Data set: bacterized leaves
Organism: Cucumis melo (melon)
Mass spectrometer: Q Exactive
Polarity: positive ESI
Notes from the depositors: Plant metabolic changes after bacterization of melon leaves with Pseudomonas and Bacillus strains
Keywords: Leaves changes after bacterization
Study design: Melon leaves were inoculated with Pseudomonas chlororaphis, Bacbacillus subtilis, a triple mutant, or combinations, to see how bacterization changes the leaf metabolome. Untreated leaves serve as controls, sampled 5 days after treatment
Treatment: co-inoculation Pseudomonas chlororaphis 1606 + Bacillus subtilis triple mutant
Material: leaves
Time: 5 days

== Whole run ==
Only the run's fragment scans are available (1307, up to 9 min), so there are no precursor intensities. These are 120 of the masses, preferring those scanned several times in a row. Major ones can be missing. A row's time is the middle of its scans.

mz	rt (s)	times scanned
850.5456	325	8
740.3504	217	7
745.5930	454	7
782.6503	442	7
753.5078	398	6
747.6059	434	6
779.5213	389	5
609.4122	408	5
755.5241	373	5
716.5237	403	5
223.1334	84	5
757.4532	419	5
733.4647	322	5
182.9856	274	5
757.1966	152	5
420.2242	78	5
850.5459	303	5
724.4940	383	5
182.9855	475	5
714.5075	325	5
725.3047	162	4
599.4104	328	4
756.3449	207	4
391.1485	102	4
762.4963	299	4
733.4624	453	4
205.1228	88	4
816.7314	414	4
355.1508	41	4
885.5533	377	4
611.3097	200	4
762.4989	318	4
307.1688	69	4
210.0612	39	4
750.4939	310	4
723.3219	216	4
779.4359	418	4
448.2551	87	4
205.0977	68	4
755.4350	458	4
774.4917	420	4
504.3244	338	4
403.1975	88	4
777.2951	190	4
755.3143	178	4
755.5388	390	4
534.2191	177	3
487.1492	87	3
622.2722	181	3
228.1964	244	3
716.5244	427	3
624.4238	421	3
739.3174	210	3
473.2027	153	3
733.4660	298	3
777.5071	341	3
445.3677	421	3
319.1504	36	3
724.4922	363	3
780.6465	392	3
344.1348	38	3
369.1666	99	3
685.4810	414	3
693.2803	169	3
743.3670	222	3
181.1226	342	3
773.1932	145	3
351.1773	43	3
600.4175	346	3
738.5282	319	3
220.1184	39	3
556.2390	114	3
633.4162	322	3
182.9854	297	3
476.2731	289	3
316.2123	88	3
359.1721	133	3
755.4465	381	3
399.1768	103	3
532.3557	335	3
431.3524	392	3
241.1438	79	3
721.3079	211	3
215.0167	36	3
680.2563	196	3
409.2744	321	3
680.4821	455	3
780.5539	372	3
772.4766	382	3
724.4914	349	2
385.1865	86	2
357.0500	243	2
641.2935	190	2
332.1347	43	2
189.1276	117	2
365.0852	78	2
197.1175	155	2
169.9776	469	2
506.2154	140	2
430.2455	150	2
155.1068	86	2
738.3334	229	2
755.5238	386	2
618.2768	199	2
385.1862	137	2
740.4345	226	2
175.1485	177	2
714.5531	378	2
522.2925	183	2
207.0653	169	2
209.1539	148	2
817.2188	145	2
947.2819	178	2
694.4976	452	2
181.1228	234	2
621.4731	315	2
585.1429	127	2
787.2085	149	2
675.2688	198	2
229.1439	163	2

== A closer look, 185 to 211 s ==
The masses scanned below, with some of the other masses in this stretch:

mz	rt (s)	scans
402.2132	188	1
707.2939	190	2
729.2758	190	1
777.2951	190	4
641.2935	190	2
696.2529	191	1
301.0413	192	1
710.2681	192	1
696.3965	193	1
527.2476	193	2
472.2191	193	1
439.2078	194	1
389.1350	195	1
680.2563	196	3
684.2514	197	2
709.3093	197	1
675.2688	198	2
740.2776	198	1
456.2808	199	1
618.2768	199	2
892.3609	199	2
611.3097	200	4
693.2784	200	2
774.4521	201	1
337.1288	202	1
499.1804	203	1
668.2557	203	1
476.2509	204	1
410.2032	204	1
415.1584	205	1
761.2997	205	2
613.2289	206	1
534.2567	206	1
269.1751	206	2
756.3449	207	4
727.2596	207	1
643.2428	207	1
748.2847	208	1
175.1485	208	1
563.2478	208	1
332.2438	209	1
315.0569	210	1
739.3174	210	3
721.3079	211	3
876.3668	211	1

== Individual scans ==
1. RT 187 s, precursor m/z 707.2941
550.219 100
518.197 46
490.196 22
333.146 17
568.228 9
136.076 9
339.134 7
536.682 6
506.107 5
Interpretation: Ion formula probably C36H43N4O11+. A better scan would help confirm this. Confidence 0.78.
Peaks: 136.076 = C8H10NO+; 333.146 = C17H21N2O5+; 339.134 = C19H19N2O4+; 518.197 = C33H28NO5+; 550.219 = C29H32N3O8+; 568.228 = C29H34N3O9+

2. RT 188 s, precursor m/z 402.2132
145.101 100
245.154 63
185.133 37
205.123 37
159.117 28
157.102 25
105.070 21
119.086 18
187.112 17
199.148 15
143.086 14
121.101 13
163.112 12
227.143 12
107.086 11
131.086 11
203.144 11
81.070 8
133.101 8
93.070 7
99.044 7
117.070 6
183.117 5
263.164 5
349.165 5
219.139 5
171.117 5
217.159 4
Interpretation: C19H32NO8+; most likely C19H28O8 as [M+NH4]+. No structure assigned. Confidence 0.97.
Peaks: 81.070 = C6H9+; 93.070 = C7H9+; 99.044 = C5H7O2+; 105.070 = C8H9+; 107.086 = C8H11+; 117.070 = C9H9+; 119.086 = C9H11+; 121.101 = C9H13+; 131.086 = C10H11+; 133.101 = C10H13+; 143.086 = C11H11+; 145.101 = C11H13+; 157.102 = C12H13+; 159.117 = C12H15+; 163.112 = C11H15O+; 171.117 = C13H15+; 183.117 = C14H15+; 185.133 = C14H17+; 187.112 = C13H15O+; 199.148 = C15H19+; 203.144 = C14H19O+; 205.123 = C13H17O2+; 217.159 = C15H21O+; 219.139 = C14H19O2+; 227.143 = C16H19O+; 245.154 = C16H21O2+; 263.164 = C16H23O3+; 349.165 = C19H25O6+ loss of 2 H2O + NH3

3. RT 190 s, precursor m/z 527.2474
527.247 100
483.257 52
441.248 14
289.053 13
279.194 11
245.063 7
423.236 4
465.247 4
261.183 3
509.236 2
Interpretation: C24H40NaO11+; most likely C24H40O11 as [M+Na]+. No structure assigned. Confidence 0.76.
Peaks: 245.063 = C8H14NaO7+; 261.183 = C15H26NaO2+; 279.194 = C15H28NaO3+; 289.053 = C9H14NaO9+; 423.236 = C21H36NaO7+; 441.248 = C21H38NaO8+ loss of C3H2O3; 465.247 = C23H38NaO8+ loss of CH2O3; 483.257 = C23H40NaO9+ loss of CO2; 527.247 = C24H40NaO11+ (precursor)

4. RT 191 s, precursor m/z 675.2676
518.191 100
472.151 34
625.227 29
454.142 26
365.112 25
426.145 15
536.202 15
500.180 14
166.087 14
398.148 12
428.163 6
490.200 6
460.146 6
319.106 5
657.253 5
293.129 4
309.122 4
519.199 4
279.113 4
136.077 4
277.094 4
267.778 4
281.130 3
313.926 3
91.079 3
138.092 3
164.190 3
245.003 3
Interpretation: C35H39N4O10+; most likely C35H38N4O10 as [M+H]+. No structure assigned. Confidence 0.97. Likely class: Tetrapyrroles and derivatives.
Peaks: 166.087 = C9H12NO2+; 279.113 = C17H15N2O2+; 293.129 = C18H17N2O2+; 365.112 = C20H17N2O5+; 398.148 = C21H22N2O6+•; 426.145 = C25H20N3O4+; 472.151 = C26H22N3O6+; 500.180 = C25H28N2O9+•; 518.191 = C28H28N3O7+; 519.199 = C25H31N2O10+; 536.202 = C28H30N3O8+

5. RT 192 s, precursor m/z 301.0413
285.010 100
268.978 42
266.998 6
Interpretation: Likely siloxane background ion. Confidence 0.95.

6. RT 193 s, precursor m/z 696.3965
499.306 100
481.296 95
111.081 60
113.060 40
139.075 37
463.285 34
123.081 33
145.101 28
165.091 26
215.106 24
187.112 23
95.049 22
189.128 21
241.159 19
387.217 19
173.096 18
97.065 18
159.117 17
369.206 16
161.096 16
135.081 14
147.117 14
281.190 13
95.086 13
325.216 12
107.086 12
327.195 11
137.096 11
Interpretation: Level 3: C36H54O12 | [M+NH4]+ | arvenin III or isomer | CC(C)(O)C=CC(=O)C(C)(O)C1C(O)CC2(C)C3CC=C4C(CC(OC5OC(CO)C(O)C(O)C5O)C(=O)C4(C)C)C3(C)C(=O)CC12C. Class: Steroids and steroid derivatives.
Peaks: 95.049 = C6H7O+; 95.086 = C7H11+; 97.065 = C6H9O+; 107.086 = C8H11+; 111.081 = C7H11O+; 113.060 = C6H9O2+; 123.081 = C8H11O+; 135.081 = C9H11O+; 137.096 = C9H13O+; 139.075 = C8H11O2+; 145.101 = C11H13+; 147.117 = C11H15+; 159.117 = C12H15+; 161.096 = C11H13O+; 173.096 = C12H13O+; 187.112 = C13H15O+; 189.128 = C13H17O+; 241.159 = C17H21O+; 369.206 = C23H29O4+; 387.217 = C23H31O5+; 499.306 = C30H43O6+

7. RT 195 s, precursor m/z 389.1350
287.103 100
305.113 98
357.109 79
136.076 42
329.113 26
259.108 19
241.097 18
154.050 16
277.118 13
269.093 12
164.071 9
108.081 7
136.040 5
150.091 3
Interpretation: C19H21N2O7+; most likely C19H20N2O7 as [M+H]+. No structure assigned. Confidence 0.96.
Peaks: 108.081 = C7H10N+; 136.040 = C7H6NO2+; 136.076 = C8H10NO+; 154.050 = C7H8NO3+; 164.071 = C9H10NO2+; 241.097 = C14H13N2O2+; 259.108 = C14H15N2O3+; 269.093 = C15H13N2O3+; 277.118 = C14H17N2O4+; 287.103 = C15H15N2O4+; 305.113 = C15H17N2O5+ loss of C4H4O2; 329.113 = C17H17N2O5+ loss of C2H4O2; 357.109 = C18H17N2O6+ loss of CH4O

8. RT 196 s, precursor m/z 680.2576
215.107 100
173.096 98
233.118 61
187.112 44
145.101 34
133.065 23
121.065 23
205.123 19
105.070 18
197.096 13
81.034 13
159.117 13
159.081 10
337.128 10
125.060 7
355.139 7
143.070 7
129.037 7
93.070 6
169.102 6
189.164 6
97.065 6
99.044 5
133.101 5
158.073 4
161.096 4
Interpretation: Small ions: 169.102 C13H13+, 159.117 C12H15+, 145.101 C11H13+, 143.070 C7H11O3+, 125.060 C7H9O2+, 121.065 C8H9O+, 105.070 C8H9+, 99.044 C5H7O2+, 97.065 C6H9O+, 93.070 C7H9+, 81.034 C5H5O+. Ranked ion formulas (unconfirmed): C32H42NO15+, score 0.34. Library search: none.

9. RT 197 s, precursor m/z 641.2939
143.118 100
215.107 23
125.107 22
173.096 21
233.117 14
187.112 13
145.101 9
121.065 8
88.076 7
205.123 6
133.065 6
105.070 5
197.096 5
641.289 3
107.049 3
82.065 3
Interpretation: Small ions: 145.101 C11H13+, 143.118 C7H15N2O+, 125.107 C7H13N2+, 121.065 C8H9O+, 105.070 C8H9+, 88.076 C4H10NO+. Ranked ion formulas (unconfirmed): C30H45N2O13+, score 0.17. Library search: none.

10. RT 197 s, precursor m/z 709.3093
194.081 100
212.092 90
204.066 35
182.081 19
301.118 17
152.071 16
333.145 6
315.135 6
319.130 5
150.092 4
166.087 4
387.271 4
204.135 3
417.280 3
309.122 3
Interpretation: Small ions: 152.071 C8H10NO2+. Ranked ion formulas (unconfirmed): C36H45N4O11+, score 0.10. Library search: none.

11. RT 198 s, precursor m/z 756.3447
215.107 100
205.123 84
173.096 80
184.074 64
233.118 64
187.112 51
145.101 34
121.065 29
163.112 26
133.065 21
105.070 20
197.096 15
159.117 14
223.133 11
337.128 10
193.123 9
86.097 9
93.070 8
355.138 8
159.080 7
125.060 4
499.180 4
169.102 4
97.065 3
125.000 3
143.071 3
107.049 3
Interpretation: Ranked ion formulas (unconfirmed): C36H54NO16+, score 0.73. If C36H54NO16+: assigned ions: 355.138 C17H23O8+, 337.128 C17H21O7+, 233.118 C14H17O3+, 223.133 C13H19O3+, 215.107 C14H15O2+, 205.123 C13H17O2+, 197.096 C14H13O+, 193.123 C12H17O2+, 187.112 C13H15O+, 173.096 C12H13O+, 163.112 C11H15O+, 159.117 C12H15+, 159.080 C11H11O+, 145.101 C11H13+, 133.065 C9H9O+, 125.060 C7H9O2+, 121.065 C8H9O+, 105.070 C8H9+, 93.070 C7H9+. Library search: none.

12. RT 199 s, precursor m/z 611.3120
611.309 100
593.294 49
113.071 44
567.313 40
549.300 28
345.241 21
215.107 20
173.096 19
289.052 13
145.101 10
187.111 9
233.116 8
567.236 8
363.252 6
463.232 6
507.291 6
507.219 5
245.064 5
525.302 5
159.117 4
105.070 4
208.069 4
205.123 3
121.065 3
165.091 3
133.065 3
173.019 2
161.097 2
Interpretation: Small ions: 165.091 C10H13O2+, 159.117 C12H15+, 145.101 C11H13+, 121.065 C8H9O+, 113.071 C5H9N2O+, 105.070 C8H9+. Formula: undetermined. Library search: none.

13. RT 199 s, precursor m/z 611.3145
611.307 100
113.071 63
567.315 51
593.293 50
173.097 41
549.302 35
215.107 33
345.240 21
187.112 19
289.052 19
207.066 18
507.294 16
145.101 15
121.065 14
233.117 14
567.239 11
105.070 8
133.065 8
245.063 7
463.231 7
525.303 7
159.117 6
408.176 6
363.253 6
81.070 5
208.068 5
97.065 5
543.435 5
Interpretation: Small ions: 159.117 C12H15+, 145.101 C11H13+, 121.065 C8H9O+, 113.071 C5H9N2O+, 105.070 C8H9+, 97.065 C6H9O+, 81.070 C6H9+. Formula: undetermined. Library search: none.

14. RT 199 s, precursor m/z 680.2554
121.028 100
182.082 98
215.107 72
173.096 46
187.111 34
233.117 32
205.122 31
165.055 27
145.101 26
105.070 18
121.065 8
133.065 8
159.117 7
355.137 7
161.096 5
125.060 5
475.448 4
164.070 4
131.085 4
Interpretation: Ranked ion formulas (unconfirmed): C32H42NO15+, score 0.70. If right, neutral C32H38O15, [M+NH4]+. If C32H42NO15+: peaks explained: 233.117 C14H17O3+, 215.107 C14H15O2+, 205.122 C13H17O2+, 187.111 C13H15O+, 182.082 C9H12NO3+, 173.096 C12H13O+, 165.055 C9H9O3+, 164.070 C9H10NO2+, 161.096 C11H13O+, 159.117 C12H15+, 145.101 C11H13+, 133.065 C9H9O+, 131.085 C10H11+, 125.060 C7H9O2+, 121.065 C8H9O+, 121.028 C7H5O2+, 105.070 C8H9+. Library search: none.

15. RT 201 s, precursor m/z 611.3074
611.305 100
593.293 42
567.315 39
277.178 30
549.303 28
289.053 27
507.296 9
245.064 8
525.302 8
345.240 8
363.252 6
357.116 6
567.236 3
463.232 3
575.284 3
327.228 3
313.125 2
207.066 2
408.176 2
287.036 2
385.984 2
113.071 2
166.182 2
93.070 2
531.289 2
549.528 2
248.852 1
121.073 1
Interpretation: C29H48NaO12+; most likely C29H48O12 as [M+Na]+. No structure assigned. Confidence 0.98. Likely class: Prenol lipids.
Peaks: 93.070 = C7H9+; 207.066 = C11H11O4+; 245.064 = C8H14NaO7+; 277.178 = C15H26NaO3+; 289.053 = C9H14NaO9+; 313.125 = C13H22NaO7+; 345.240 = C20H34NaO3+; 357.116 = C14H22NaO9+; 463.232 = C23H36NaO8+; 525.302 = C26H46NaO9+ loss of C3H2O3; 549.303 = C28H46NaO9+ loss of CH2O3; 567.315 = C28H48NaO10+ loss of CO2; 593.293 = C29H46NaO11+ loss of H2O; 611.305 = C29H48NaO12+ (precursor)

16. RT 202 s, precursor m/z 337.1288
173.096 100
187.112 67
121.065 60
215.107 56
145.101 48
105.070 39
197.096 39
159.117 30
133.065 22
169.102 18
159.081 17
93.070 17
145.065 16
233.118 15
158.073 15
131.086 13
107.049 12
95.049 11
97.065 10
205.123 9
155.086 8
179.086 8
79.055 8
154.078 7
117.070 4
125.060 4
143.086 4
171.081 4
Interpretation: Composition C17H21O7+; not identified further. Confidence 1.00.
Peaks: 79.055 = C6H7+; 93.070 = C7H9+; 95.049 = C6H7O+; 97.065 = C6H9O+; 105.070 = C8H9+; 107.049 = C7H7O+; 117.070 = C9H9+; 121.065 = C8H9O+; 131.086 = C10H11+; 133.065 = C9H9O+; 145.065 = C10H9O+; 145.101 = C11H13+; 155.086 = C12H11+; 158.073 = C11H10O+•; 159.081 = C11H11O+; 159.117 = C12H15+; 169.102 = C13H13+; 173.096 = C12H13O+; 179.086 = C14H11+; 187.112 = C13H15O+; 197.096 = C14H13O+; 205.123 = C13H17O2+; 215.107 = C14H15O2+; 233.118 = C14H17O3+

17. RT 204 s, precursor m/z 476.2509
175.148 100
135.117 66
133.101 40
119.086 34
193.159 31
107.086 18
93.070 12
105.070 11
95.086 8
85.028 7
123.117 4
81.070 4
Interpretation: C22H38NO10+; most likely C22H34O10 as [M+NH4]+. No structure assigned. Confidence 0.97. Likely class: Prenol lipids.
Peaks: 81.070 = C6H9+; 85.028 = C4H5O2+; 93.070 = C7H9+; 95.086 = C7H11+; 105.070 = C8H9+; 107.086 = C8H11+; 119.086 = C9H11+; 123.117 = C9H15+; 133.101 = C10H13+; 135.117 = C10H15+; 175.148 = C13H19+; 193.159 = C13H21O+

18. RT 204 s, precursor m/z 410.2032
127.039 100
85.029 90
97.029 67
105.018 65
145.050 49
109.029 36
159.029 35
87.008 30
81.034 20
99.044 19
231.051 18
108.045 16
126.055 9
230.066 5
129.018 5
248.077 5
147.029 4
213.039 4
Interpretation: C17H32NO10+; most likely C17H28O10 as [M+NH4]+. No structure assigned. Confidence 0.91.
Peaks: 81.034 = C5H5O+; 85.029 = C4H5O2+; 87.008 = C3H3O3+; 97.029 = C5H5O2+; 99.044 = C5H7O2+; 105.018 = C3H5O4+; 109.029 = C6H5O2+; 127.039 = C6H7O3+; 129.018 = C5H5O4+; 145.050 = C6H9O4+; 147.029 = C5H7O5+; 159.029 = C6H7O5+; 213.039 = C9H9O6+; 248.077 = C9H14NO7+
Ranked candidates for C17H28O10 [M+NH4]+: CCCCCCCC(=O)OC1OC(COC(=O)CC(=O)O)C(O)C(O)C1O (in silico), p=0.19; not listed, p=0.81

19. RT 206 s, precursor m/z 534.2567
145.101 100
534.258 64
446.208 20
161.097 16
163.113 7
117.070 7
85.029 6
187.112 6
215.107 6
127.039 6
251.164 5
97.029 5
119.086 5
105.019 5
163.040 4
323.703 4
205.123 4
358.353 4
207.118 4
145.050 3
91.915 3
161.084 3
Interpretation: Small ions: 163.113 C11H15O+, 145.101 C11H13+, 127.039 C6H7O3+, 117.070 C9H9+, 97.029 C5H5O2+, 85.029 C4H5O2+. Formula: undetermined. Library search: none.

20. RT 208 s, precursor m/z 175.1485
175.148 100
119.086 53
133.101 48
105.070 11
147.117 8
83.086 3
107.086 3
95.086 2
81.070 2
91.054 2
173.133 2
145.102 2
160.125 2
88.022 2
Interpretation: Composition C13H19+; not identified further. Confidence 1.00.
Peaks: 83.086 = C6H11+ loss of C7H8; 95.086 = C7H11+ loss of C6H8; 105.070 = C8H9+ loss of C5H10; 107.086 = C8H11+ loss of C5H8; 119.086 = C9H11+ loss of C4H8; 133.101 = C10H13+ loss of C3H6; 147.117 = C11H15+ loss of C2H4; 175.148 = C13H19+ (precursor)

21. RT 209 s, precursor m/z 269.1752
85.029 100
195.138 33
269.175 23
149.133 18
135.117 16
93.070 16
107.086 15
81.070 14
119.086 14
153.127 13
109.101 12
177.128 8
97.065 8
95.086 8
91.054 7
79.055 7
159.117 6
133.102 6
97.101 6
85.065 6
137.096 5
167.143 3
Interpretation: Composition C15H25O4+; not identified further. Confidence 0.99.
Peaks: 79.055 = C6H7+; 81.070 = C6H9+; 85.029 = C4H5O2+; 85.065 = C5H9O+; 91.054 = C7H7+; 93.070 = C7H9+; 95.086 = C7H11+; 97.065 = C6H9O+; 97.101 = C7H13+; 107.086 = C8H11+; 109.101 = C8H13+; 119.086 = C9H11+; 133.102 = C10H13+; 135.117 = C10H15+; 137.096 = C9H13O+; 149.133 = C11H17+; 153.127 = C10H17O+; 159.117 = C12H15+; 177.128 = C12H17O+ loss of C3H8O3; 195.138 = C12H19O2+ loss of C3H6O2; 269.175 = C15H25O4+ (precursor)

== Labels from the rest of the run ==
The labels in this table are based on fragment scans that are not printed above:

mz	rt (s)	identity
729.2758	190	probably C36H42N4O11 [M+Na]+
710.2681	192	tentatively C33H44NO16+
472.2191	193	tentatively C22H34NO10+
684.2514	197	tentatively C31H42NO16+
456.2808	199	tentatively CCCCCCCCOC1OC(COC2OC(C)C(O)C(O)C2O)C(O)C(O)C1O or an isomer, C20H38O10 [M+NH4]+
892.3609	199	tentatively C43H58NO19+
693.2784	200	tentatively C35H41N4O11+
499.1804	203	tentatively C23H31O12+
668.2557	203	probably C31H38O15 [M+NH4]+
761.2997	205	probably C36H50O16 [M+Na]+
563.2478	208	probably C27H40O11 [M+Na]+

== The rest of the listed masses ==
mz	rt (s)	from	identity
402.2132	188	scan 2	probably C19H28O8 [M+NH4]+
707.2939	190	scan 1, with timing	probably [M+H]+ of the molecule that gives 729.2758 (C36H42N4O11)
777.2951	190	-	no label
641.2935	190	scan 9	no label
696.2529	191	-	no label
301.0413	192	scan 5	probably a siloxane background ion
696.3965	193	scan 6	tentatively arvenin III or an isomer, C36H54O12 [M+NH4]+
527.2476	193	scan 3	probably C24H40O11 [M+Na]+
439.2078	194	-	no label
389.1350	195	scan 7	probably C19H20N2O7 [M+H]+
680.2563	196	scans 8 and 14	no label
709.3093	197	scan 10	no label
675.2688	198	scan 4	probably C35H38N4O10 [M+H]+
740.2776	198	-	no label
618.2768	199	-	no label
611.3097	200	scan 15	probably C29H48O12 [M+Na]+
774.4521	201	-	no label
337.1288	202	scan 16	C17H21O7+
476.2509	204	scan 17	probably C22H34O10 [M+NH4]+
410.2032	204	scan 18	probably C17H28O10 [M+NH4]+
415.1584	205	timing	probably [M+Na]+ of the molecule that gives 410.2032 (C17H28O10)
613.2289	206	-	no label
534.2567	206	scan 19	no label
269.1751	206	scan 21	C15H25O4+
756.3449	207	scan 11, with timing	probably [M+NH4]+ of the molecule that gives 761.2997 (C36H50O16)
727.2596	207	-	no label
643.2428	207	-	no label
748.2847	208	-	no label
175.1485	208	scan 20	C13H19+
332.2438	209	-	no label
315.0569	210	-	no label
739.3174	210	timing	probably [M+H]+ of the molecule that gives 761.2997 (C36H50O16)
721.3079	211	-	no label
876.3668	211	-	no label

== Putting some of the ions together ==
- At 190 s, 2 masses probably come from one molecule, C36H42N4O11: 729.2758 [M+Na]+ and 707.2939 [M+H]+.
- At 204 s, 2 masses probably come from one molecule, C17H28O10: 410.2032 [M+NH4]+ and 415.1584 [M+Na]+.
- At 205 s, 3 masses probably come from one molecule, C36H50O16: 761.2997 [M+Na]+, 739.3174 [M+H]+ and 756.3449 [M+NH4]+.